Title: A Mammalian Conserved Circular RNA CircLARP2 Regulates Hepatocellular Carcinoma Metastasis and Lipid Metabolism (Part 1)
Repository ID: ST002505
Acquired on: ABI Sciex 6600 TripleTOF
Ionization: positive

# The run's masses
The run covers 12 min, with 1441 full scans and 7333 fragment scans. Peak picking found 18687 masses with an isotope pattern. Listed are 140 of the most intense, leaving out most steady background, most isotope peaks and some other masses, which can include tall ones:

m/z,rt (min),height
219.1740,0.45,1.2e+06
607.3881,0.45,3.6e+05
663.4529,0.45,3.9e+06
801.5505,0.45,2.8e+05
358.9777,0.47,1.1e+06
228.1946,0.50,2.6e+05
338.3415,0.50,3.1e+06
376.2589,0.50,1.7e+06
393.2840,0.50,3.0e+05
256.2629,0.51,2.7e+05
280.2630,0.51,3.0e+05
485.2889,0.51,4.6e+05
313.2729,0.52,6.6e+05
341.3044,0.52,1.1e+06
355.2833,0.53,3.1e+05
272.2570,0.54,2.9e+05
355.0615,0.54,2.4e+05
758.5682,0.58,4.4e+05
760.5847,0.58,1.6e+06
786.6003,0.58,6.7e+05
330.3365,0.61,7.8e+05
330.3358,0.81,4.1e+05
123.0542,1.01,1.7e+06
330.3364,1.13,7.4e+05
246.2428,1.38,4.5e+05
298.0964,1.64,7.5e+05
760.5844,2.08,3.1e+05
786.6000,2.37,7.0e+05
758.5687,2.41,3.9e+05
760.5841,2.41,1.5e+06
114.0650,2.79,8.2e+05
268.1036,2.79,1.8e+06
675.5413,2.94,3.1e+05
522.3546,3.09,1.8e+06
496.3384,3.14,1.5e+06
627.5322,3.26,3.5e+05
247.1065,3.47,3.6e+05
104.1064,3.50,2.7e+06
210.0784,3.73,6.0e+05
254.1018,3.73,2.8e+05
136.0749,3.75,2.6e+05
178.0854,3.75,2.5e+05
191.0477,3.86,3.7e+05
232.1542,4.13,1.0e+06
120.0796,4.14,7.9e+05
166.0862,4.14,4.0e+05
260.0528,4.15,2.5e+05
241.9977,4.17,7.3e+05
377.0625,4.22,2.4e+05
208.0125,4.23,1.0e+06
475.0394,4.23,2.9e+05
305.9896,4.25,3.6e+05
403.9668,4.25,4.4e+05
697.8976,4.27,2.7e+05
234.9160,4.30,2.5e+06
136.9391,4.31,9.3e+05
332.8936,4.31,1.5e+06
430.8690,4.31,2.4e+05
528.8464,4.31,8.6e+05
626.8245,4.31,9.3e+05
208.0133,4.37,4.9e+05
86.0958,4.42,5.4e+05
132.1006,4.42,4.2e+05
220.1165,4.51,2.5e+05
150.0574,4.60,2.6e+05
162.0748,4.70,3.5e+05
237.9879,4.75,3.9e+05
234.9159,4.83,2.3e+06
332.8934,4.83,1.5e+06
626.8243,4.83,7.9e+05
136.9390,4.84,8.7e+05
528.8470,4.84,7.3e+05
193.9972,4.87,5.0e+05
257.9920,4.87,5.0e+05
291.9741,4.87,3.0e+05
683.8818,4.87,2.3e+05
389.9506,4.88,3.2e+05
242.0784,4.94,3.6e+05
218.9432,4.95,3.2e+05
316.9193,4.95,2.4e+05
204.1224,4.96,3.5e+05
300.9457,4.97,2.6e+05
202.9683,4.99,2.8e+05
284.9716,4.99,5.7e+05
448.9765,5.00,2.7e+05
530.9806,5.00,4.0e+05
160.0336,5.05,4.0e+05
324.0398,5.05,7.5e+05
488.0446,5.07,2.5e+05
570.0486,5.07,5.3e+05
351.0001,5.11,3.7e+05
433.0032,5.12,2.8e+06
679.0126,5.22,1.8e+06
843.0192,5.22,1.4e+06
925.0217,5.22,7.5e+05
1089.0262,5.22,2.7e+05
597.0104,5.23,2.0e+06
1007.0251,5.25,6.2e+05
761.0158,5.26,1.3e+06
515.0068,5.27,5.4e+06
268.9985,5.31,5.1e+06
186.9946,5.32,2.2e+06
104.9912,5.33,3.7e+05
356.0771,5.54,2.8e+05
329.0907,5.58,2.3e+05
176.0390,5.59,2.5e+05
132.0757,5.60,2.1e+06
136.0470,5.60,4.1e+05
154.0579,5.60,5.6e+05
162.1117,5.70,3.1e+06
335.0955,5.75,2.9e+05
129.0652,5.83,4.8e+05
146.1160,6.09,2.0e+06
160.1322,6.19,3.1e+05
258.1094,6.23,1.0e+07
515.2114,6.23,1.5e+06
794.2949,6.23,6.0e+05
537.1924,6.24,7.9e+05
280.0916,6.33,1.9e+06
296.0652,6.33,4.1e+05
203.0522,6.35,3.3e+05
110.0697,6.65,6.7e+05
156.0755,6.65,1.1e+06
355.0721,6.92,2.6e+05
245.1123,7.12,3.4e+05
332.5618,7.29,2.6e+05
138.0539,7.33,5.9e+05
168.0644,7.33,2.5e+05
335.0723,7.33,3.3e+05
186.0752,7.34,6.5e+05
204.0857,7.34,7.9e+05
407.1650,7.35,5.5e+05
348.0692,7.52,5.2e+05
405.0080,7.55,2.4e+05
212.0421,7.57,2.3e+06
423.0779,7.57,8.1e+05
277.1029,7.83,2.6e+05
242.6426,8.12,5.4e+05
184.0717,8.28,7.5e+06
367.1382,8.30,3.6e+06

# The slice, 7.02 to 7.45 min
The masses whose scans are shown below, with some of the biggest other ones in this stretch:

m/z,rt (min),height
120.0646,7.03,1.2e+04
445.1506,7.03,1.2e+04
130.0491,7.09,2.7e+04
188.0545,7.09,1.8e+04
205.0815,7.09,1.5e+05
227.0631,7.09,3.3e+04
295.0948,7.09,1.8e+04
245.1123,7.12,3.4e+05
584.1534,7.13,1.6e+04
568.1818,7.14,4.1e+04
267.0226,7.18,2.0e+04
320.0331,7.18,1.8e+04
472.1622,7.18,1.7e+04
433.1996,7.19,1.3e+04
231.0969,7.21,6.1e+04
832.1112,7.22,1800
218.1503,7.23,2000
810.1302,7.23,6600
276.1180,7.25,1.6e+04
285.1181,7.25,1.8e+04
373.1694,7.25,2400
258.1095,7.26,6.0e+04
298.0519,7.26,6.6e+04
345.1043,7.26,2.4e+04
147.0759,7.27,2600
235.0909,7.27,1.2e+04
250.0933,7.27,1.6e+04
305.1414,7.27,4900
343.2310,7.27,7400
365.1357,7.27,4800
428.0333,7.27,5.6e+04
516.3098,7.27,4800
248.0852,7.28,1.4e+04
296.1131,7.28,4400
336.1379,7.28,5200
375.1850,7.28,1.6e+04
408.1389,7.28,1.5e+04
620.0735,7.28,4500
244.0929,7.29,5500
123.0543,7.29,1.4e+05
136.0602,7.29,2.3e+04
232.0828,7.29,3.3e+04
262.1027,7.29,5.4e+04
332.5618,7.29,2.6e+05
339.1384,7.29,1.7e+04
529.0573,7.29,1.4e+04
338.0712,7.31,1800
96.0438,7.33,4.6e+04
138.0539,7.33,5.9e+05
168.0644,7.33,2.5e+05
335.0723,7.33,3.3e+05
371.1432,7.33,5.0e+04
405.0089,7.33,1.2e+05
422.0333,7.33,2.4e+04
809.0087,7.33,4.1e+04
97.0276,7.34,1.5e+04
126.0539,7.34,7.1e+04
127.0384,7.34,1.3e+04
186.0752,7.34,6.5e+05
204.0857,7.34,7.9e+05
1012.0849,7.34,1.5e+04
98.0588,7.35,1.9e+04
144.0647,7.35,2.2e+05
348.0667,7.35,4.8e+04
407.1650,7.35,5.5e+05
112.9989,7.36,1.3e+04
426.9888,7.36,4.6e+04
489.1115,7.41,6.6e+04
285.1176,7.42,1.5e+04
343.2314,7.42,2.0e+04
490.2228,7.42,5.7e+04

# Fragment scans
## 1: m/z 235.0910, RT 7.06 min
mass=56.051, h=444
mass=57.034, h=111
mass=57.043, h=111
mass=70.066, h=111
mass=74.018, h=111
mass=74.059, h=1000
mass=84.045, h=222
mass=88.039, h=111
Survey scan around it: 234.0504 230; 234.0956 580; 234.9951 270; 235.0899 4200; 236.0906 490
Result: C8H15N2O6+; most likely C8H14N2O6 as [M+H]+. No structure assigned.
Structure candidates for C8H14N2O6 [M+H]+, most likely first: Thr-Asp, CC(O)C(N)C(=O)NC(CC(=O)O)C(=O)O: 0.43 | not listed: 0.57
Peak assignments: 56.051 C3H6N+ loss of C5H9NO6 | 57.034 C3H5O+ loss of C5H10N2O5 | 70.066 C4H8N+ loss of C4H7NO6 | 74.059 C3H8NO+ loss of C5H7NO5 | 84.045 C4H6NO+ loss of C4H9NO5 | 88.039 C3H6NO2+ loss of C5H9NO4

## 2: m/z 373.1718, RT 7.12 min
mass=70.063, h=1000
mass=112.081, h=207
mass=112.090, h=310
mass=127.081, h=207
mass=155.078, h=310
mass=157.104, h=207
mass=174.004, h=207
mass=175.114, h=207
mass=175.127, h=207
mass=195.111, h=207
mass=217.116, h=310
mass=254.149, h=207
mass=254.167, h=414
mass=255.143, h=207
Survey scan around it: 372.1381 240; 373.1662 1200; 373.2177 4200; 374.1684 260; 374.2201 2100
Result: No formula scored well. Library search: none.

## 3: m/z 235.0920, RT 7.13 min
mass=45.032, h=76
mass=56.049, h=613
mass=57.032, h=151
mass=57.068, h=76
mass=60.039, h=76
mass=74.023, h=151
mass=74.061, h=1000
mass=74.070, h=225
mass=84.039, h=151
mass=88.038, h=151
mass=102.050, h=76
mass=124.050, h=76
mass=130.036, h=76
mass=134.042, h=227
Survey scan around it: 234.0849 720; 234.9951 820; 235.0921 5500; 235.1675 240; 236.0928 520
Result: Tentative composition C8H15N2O6+. A better scan would help confirm this.

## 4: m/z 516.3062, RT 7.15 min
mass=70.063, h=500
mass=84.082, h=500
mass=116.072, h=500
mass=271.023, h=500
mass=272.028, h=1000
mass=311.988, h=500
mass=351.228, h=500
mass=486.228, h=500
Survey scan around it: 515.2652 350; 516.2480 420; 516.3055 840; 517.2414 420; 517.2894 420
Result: Tentative composition C24H48NNaO7P+. This spectrum alone may not be enough to confirm it. The spectrum may be mixed.
Peak assignments: 84.082 C5H10N+ | 116.072 C5H10NO2+

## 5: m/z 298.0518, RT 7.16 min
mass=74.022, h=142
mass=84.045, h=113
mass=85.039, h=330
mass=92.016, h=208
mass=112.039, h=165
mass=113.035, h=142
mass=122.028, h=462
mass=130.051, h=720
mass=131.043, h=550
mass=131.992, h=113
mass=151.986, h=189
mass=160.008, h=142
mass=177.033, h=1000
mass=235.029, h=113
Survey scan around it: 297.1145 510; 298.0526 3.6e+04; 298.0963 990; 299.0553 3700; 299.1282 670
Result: [M+H]+ of C8H15N3O5S2; probably Cystinylglycine, NC(CSSCC(N)C(=O)NCC(=O)O)C(=O)O or a near isomer.
Peak assignments: 84.045 C4H6NO+ | 85.039 C3H5N2O+ | 92.016 C2H6NOS+ | 112.039 C5H6NO2+ loss of C3H10N2O3S2 | 113.035 C4H5N2O2+ loss of C4H11NO3S2 | 122.028 C3H8NO2S+ loss of C5H8N2O3S | 130.051 C5H8NO3+ loss of C3H8N2O2S2 | 177.033 C5H9N2O3S+ loss of C3H7NO2S

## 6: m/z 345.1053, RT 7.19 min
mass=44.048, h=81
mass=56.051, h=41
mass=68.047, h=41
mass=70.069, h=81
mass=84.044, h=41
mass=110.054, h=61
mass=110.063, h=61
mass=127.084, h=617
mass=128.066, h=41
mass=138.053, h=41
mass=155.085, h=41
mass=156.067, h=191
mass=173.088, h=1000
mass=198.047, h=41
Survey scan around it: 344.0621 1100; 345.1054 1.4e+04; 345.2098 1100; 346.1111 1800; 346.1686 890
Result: Composition C10H22N2O9P+; not identified further. A better scan would help confirm this. Some main peaks are unassigned, so the spectrum may be mixed.

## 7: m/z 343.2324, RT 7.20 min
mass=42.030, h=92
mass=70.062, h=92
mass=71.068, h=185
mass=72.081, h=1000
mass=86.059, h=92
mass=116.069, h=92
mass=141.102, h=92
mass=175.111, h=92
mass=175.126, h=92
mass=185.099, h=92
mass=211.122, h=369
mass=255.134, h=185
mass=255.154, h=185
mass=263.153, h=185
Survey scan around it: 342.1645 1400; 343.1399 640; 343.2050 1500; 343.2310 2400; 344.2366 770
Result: Fragments with one fitting formula: 86.059 C4H8NO+, 72.081 C4H10N+. Candidate ion formulas, none certain: C16H31N4O4+, score 0.11. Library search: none. The spectrum may be mixed.

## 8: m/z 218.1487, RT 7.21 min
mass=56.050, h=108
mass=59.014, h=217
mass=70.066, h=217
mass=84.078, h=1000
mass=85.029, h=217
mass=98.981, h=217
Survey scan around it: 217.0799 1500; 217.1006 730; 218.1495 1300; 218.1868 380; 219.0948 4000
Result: Tentative composition C9H20N3O3+. A better scan would help confirm this. The spectrum may be mixed.

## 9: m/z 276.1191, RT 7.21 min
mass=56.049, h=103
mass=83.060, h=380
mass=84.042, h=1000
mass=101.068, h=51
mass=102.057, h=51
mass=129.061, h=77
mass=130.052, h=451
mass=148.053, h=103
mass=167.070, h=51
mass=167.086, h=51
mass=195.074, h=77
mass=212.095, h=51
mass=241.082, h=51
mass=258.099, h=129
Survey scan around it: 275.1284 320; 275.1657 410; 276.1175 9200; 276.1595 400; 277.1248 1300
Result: Composition C10H18N3O6+; not identified further.

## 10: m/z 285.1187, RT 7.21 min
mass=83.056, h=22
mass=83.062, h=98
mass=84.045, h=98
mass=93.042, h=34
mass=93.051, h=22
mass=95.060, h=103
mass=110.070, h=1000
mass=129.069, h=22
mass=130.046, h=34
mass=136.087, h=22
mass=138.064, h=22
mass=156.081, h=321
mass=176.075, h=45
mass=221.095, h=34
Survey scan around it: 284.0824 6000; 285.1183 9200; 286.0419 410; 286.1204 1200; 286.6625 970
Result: C11H17N4O5+; most likely C11H16N4O5 as [M+H]+. No structure assigned.
Structure candidates for C11H16N4O5 [M+H]+, most likely first: Glutamylhistidine, NC(CCC(=O)O)C(=O)NC(Cc1c[nH]cn1)C(=O)O: 0.22 | not listed: 0.78
Peak assignments: 83.062 C4H7N2+ | 84.045 C4H6NO+ | 95.060 C5H7N2+ loss of C6H10N2O5 | 110.070 C5H8N3+ loss of C6H9NO5

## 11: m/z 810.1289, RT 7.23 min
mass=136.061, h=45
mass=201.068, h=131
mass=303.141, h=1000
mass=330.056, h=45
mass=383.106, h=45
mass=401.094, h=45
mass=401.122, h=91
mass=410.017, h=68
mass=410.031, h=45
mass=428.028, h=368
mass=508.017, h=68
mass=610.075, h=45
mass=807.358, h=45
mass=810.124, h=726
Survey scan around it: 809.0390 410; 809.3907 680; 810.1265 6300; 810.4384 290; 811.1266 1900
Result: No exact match. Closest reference: Propionyl-CoA, CCC(=O)SCCNC(=O)CCNC(=O)C(O)C(C)(C)COP(=O)(O)OP(=O)(O)OCC1OC(n2cnc3c(N)ncnc32)C(O)C1OP(=O)(O)O ([M+H]+ 824.1487), shifted by -14.0157 (-CH2). So [M+H]+ of C23H38N7O17P3S. Likely change: one CH2 fewer (demethylated form or lower homolog). The scaffold is a hypothesis.

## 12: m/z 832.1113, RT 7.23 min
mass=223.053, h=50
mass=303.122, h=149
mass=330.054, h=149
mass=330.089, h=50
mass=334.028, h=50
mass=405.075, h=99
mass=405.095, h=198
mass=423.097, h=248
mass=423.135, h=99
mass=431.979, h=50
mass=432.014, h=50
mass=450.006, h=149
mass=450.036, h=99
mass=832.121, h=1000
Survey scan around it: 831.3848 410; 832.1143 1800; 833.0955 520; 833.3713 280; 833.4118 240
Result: Elutes with scan 11, and together they fit one molecule, C23H38N7O17P3S, as [M+H]+ there and [M+Na]+ here. [M+Na]+ of C23H38N7O17P3S, probably Acetyl-CoA, CC(=O)SCCNC(=O)CCNC(=O)C(O)C(C)(C)COP(=O)(O)OP(=O)(O)OCC1OC(n2cnc3c(N)ncnc32)C(O)C1OP(=O)(O)O. A better scan would help confirm this.
Structure candidates for C23H38N7O17P3S [M+Na]+, most likely first: Acetyl-CoA, CC(=O)SCCNC(=O)CCNC(=O)C(O)C(C)(C)COP(=O)(O)OP(=O)(O)OCC1OC(n2cnc3c(N)ncnc32)C(O)C1OP(=O)(O)O: 0.78 | not listed: 0.22

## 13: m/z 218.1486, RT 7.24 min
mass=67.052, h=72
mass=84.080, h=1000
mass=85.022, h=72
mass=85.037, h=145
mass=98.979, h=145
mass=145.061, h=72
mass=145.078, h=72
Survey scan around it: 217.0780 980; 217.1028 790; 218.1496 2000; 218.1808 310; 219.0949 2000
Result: Tentative composition C9H20N3O3+. A better scan would help confirm this.
Peak assignments: 84.080 C5H10N+ loss of C4H10N2O3 | 145.061 C5H9N2O3+ loss of C4H11N

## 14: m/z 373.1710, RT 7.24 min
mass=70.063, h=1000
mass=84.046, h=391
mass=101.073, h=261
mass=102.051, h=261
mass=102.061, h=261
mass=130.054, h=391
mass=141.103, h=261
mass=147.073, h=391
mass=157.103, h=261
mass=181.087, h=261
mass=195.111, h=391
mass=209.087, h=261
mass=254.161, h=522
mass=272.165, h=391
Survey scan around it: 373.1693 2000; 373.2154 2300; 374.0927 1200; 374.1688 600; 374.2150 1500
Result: Fragments with one fitting formula: 84.046 C4H6NO+. No formula scored well. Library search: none. The spectrum may be mixed.

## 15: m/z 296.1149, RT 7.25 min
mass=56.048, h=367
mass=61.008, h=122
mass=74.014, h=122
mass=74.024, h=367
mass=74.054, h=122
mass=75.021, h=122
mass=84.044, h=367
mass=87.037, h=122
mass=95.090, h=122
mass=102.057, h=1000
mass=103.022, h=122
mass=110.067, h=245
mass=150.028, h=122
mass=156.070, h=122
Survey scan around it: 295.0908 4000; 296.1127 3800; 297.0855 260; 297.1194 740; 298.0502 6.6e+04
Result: Fragments with one fitting formula: 84.044 C4H6NO+, 74.024 C2H4NO2+. No formula scored well. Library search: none.

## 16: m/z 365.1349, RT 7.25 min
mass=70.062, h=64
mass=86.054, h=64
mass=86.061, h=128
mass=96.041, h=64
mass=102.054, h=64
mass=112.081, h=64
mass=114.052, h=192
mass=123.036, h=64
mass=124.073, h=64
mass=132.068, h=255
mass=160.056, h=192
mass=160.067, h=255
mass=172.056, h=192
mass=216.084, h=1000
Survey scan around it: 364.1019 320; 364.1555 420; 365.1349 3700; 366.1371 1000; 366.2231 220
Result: Fragments with one fitting formula: 102.054 C4H8NO2+, 86.061 C4H8NO+. No formula scored well. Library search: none.

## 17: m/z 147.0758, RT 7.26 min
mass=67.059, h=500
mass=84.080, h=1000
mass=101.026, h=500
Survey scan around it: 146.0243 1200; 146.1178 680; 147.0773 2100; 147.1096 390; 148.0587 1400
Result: Tentative composition C5H11N2O3+.

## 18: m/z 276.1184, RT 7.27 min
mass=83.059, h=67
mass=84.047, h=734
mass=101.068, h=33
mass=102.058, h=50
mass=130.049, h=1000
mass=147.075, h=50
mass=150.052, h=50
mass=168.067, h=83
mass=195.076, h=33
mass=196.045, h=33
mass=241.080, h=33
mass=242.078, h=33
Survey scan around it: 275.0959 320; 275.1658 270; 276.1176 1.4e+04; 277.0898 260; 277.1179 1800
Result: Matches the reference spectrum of gamma-Glutamylglutamine. Formula C10H17N3O6, ion [M+H]+, structure C(=O)(O)C(N)CCC(=O)NC(CCC(N)=O)C(=O)O.
Peak assignments: 130.049 C5H8NO3+ loss of C5H10N2O3 | 147.075 C5H11N2O3+ loss of C5H7NO3 | 168.067 C8H10NO3+ loss of C2H8N2O3 | 241.080 C10H13N2O5+ loss of H2O + NH3

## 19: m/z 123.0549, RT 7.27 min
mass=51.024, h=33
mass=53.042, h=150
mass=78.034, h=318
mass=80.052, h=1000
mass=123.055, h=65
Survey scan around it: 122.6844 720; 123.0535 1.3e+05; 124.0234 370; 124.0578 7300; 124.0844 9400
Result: Putatively Nicotinamide (C6H6N2O, [M+H]+): N=C(O)c1cccnc1.
Peak assignments: 51.024 C4H3+ loss of C2H4N2O | 78.034 C5H4N+ loss of CH3NO | 123.055 C6H7N2O+ (precursor)

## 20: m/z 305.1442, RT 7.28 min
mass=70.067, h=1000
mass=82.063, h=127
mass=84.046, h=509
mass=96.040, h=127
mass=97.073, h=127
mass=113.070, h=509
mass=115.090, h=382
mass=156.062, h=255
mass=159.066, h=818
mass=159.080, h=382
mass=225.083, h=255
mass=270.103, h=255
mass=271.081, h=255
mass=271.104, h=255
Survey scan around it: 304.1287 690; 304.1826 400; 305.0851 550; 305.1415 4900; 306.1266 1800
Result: C11H21N4O6+; most likely C11H20N4O6 as [M+H]+. No structure assigned.
Structure candidates for C11H20N4O6 [M+H]+, most likely first: gamma-glutamylcitrulline, NC(=O)NCCCC(NC(=O)CCC(N)C(=O)O)C(=O)O: 0.35 | NC(=O)NCCCC(N)C(=O)NC(CCC(=O)O)C(=O)O (in silico): 0.05 | not listed: 0.60
Peak assignments: 84.046 C4H6NO+ | 113.070 C5H9N2O+ loss of C6H12N2O5 | 225.083 C5H13N4O6+ loss of C6H8 | 271.104 C10H15N4O5+

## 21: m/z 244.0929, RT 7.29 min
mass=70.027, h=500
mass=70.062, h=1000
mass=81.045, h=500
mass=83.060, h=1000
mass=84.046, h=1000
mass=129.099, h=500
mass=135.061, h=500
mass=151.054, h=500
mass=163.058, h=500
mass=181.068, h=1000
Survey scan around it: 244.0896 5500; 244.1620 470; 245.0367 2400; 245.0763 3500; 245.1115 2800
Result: Composition C9H14N3O5+; not identified further. This ion alone may not settle the call.
Peak assignments: 81.045 C4H5N2+ loss of C5H9NO5 | 83.060 C4H7N2+ loss of C5H7NO5 | 84.046 C4H6NO+ loss of C5H8N2O4

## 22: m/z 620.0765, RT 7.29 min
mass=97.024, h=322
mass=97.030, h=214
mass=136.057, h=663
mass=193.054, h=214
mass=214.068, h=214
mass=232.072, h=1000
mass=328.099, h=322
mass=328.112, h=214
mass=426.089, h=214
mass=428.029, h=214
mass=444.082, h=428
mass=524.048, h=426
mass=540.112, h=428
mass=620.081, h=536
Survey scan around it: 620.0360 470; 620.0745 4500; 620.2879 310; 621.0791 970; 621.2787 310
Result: Losses from the precursor: HPO3 to 540.112. Fragments with one fitting formula: 97.030 C5H5O2+. No formula scored well. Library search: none.

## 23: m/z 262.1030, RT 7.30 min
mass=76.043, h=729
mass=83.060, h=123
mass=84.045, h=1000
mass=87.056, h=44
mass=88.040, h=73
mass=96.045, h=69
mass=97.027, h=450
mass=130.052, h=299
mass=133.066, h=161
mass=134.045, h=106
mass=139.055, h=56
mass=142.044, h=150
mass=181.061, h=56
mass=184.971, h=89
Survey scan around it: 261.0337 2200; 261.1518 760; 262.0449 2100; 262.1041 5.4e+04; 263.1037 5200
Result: C9H16N3O6+; most likely C9H15N3O6 as [M+H]+. No structure assigned.
Structure candidates for C9H15N3O6 [M+H]+, most likely first: NC(CCC(=O)NCC(=O)NCC(=O)O)C(=O)O: 0.18 | not listed: 0.82
Peak assignments: 83.060 C4H7N2+ loss of C5H9NO6 | 84.045 C4H6NO+ loss of C5H10N2O5 | 87.056 C3H7N2O+ loss of C6H9NO5 | 88.040 C3H6NO2+ loss of C6H10N2O4 | 96.045 C5H6NO+ loss of C4H10N2O5 | 134.045 C4H8NO4+ loss of C5H8N2O2 | 181.061 C8H9N2O3+

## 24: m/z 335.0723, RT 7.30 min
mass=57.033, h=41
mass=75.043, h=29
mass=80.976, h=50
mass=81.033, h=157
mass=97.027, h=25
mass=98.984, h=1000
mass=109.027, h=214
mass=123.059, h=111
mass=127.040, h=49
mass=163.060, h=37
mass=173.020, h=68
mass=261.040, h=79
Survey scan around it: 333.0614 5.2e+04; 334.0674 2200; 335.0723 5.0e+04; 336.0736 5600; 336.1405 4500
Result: C9H20O11P+; most likely C9H19O11P as [M+H]+. No structure assigned. Likely class: Glycerophospholipids.
Structure candidates for C9H19O11P [M+H]+, most likely first: Glycerylphosphoinositol, O=P(O)(OCC(O)CO)OC1C(O)C(O)C(O)C(O)C1O: 0.39 | O=P(O)(OCC(O)CO)OC1OC(CO)C(O)C(O)C1O: 0.04 | O=P(O)(OC(CO)CO)OC1C(O)C(O)C(O)C(O)C1O (in silico): 0.03 | not listed: 0.54
Peak assignments: 57.033 C3H5O+ | 81.033 C5H5O+ | 98.984 H4O4P+ | 109.027 C6H5O2+ | 127.040 C6H7O3+ | 173.020 C3H10O6P+ loss of C6H10O5

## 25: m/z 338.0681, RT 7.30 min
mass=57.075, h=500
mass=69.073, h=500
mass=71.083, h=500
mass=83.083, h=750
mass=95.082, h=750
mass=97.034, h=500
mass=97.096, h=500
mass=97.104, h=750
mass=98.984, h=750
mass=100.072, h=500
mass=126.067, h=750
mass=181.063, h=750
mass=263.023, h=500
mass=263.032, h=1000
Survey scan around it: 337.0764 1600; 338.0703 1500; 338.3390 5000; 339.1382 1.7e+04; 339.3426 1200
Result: No formula scored well. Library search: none. The spectrum may be mixed.

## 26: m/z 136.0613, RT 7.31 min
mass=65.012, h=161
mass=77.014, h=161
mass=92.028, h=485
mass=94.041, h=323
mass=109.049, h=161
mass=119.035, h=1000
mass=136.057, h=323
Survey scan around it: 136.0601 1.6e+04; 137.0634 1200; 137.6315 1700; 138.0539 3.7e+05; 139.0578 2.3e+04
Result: Composition C5H6N5+; not identified further.
Peak assignments: 77.014 C4HN2+ loss of CH5N3 | 94.041 C4H4N3+ loss of CH2N2 | 119.035 C5H3N4+ loss of NH3

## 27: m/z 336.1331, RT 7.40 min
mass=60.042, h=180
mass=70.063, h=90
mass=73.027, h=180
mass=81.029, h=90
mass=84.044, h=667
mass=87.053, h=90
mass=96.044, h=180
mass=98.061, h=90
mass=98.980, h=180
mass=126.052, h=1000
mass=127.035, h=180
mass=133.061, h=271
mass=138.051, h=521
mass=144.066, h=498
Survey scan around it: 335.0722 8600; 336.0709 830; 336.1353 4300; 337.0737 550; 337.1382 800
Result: Fragments with one fitting formula: 144.066 C6H10NO3+, 84.044 C4H6NO+, 73.027 C3H5O2+. No formula scored well. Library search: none.

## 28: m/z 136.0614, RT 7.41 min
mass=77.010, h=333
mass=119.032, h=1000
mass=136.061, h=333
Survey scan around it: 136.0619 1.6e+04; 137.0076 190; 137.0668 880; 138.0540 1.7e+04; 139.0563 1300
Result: Composition C5H6N5+; not identified further. A better scan would help confirm this.

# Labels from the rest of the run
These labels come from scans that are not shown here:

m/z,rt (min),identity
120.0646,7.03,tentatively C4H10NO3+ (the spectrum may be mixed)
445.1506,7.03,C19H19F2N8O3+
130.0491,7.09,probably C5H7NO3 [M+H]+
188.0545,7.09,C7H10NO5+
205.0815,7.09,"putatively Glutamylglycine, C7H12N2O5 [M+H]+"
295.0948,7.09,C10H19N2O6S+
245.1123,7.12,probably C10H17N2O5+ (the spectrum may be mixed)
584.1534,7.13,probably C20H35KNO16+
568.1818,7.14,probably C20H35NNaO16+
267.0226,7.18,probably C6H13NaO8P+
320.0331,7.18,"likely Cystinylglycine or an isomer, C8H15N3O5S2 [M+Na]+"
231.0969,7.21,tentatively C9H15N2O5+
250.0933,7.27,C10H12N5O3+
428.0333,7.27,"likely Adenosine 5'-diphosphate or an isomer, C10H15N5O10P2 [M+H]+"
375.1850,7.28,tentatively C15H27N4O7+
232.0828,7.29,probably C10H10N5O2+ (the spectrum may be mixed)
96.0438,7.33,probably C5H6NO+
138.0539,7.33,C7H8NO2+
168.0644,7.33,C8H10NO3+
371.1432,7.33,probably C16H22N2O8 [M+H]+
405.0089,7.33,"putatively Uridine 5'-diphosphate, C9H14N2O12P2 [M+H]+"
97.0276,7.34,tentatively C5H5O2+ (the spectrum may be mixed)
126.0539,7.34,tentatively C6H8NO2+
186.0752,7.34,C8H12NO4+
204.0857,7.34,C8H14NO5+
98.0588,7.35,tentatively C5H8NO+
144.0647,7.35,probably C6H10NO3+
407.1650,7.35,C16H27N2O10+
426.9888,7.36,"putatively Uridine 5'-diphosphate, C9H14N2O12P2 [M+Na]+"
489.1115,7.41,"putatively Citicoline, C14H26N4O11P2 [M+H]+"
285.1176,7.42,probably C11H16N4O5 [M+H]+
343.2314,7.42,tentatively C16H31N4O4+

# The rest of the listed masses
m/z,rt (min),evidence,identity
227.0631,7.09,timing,probably [M+Na]+ of the molecule that gives 205.0815 (putatively Glutamylglycine)
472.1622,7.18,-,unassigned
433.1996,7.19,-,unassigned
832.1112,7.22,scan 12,"likely Acetyl-CoA, C23H38N7O17P3S [M+Na]+"
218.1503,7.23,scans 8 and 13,tentatively C9H20N3O3+ (the spectrum may be mixed)
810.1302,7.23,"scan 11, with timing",probably [M+H]+ of the molecule that gives 832.1112 (likely Acetyl-CoA)
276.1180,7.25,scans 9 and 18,"putatively gamma-Glutamylglutamine, C10H17N3O6 [M+H]+"
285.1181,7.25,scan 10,probably C11H16N4O5 [M+H]+
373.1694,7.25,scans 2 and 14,unassigned
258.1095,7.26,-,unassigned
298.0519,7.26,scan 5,"likely Cystinylglycine or an isomer, C8H15N3O5S2 [M+H]+"
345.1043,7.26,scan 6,probably C10H22N2O9P+ (the spectrum may be mixed)
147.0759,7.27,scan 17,tentatively C5H11N2O3+
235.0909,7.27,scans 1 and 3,probably C8H14N2O6 [M+H]+
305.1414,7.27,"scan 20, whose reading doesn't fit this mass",unassigned
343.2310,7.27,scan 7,unassigned
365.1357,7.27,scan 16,unassigned
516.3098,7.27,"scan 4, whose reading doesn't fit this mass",unassigned
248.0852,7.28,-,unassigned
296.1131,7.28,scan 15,unassigned
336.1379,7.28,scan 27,unassigned
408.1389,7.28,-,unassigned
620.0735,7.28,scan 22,unassigned
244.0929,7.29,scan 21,probably C9H14N3O5+
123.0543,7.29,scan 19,"putatively Nicotinamide, C6H6N2O [M+H]+"
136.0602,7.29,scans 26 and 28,C5H6N5+
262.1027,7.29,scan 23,probably C9H15N3O6 [M+H]+
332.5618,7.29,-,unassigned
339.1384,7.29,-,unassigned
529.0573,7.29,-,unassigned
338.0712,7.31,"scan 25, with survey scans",probably an isotope peak of 335.0723
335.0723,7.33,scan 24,probably C9H19O11P [M+H]+
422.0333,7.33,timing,probably [M+NH4]+ of the molecule that gives 405.0089 (putatively Uridine 5'-diphosphate)
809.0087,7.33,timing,probably [2M+H]+ of the molecule that gives 405.0089 (putatively Uridine 5'-diphosphate)
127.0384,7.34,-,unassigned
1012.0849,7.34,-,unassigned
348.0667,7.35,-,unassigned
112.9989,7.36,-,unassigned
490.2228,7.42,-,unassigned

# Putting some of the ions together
- At 7.09 min, 2 masses probably come from one molecule, putatively Glutamylglycine (C7H12N2O5): 205.0815 [M+H]+ and 227.0631 [M+Na]+.
- At 7.22 min, 2 masses probably come from one molecule, likely Acetyl-CoA (C23H38N7O17P3S): 832.1112 [M+Na]+ and 810.1302 [M+H]+.
- At 7.33 min, 3 masses probably come from one molecule, putatively Uridine 5'-diphosphate (C9H14N2O12P2): 405.0089 [M+H]+, 422.0333 [M+NH4]+ and 809.0087 [2M+H]+.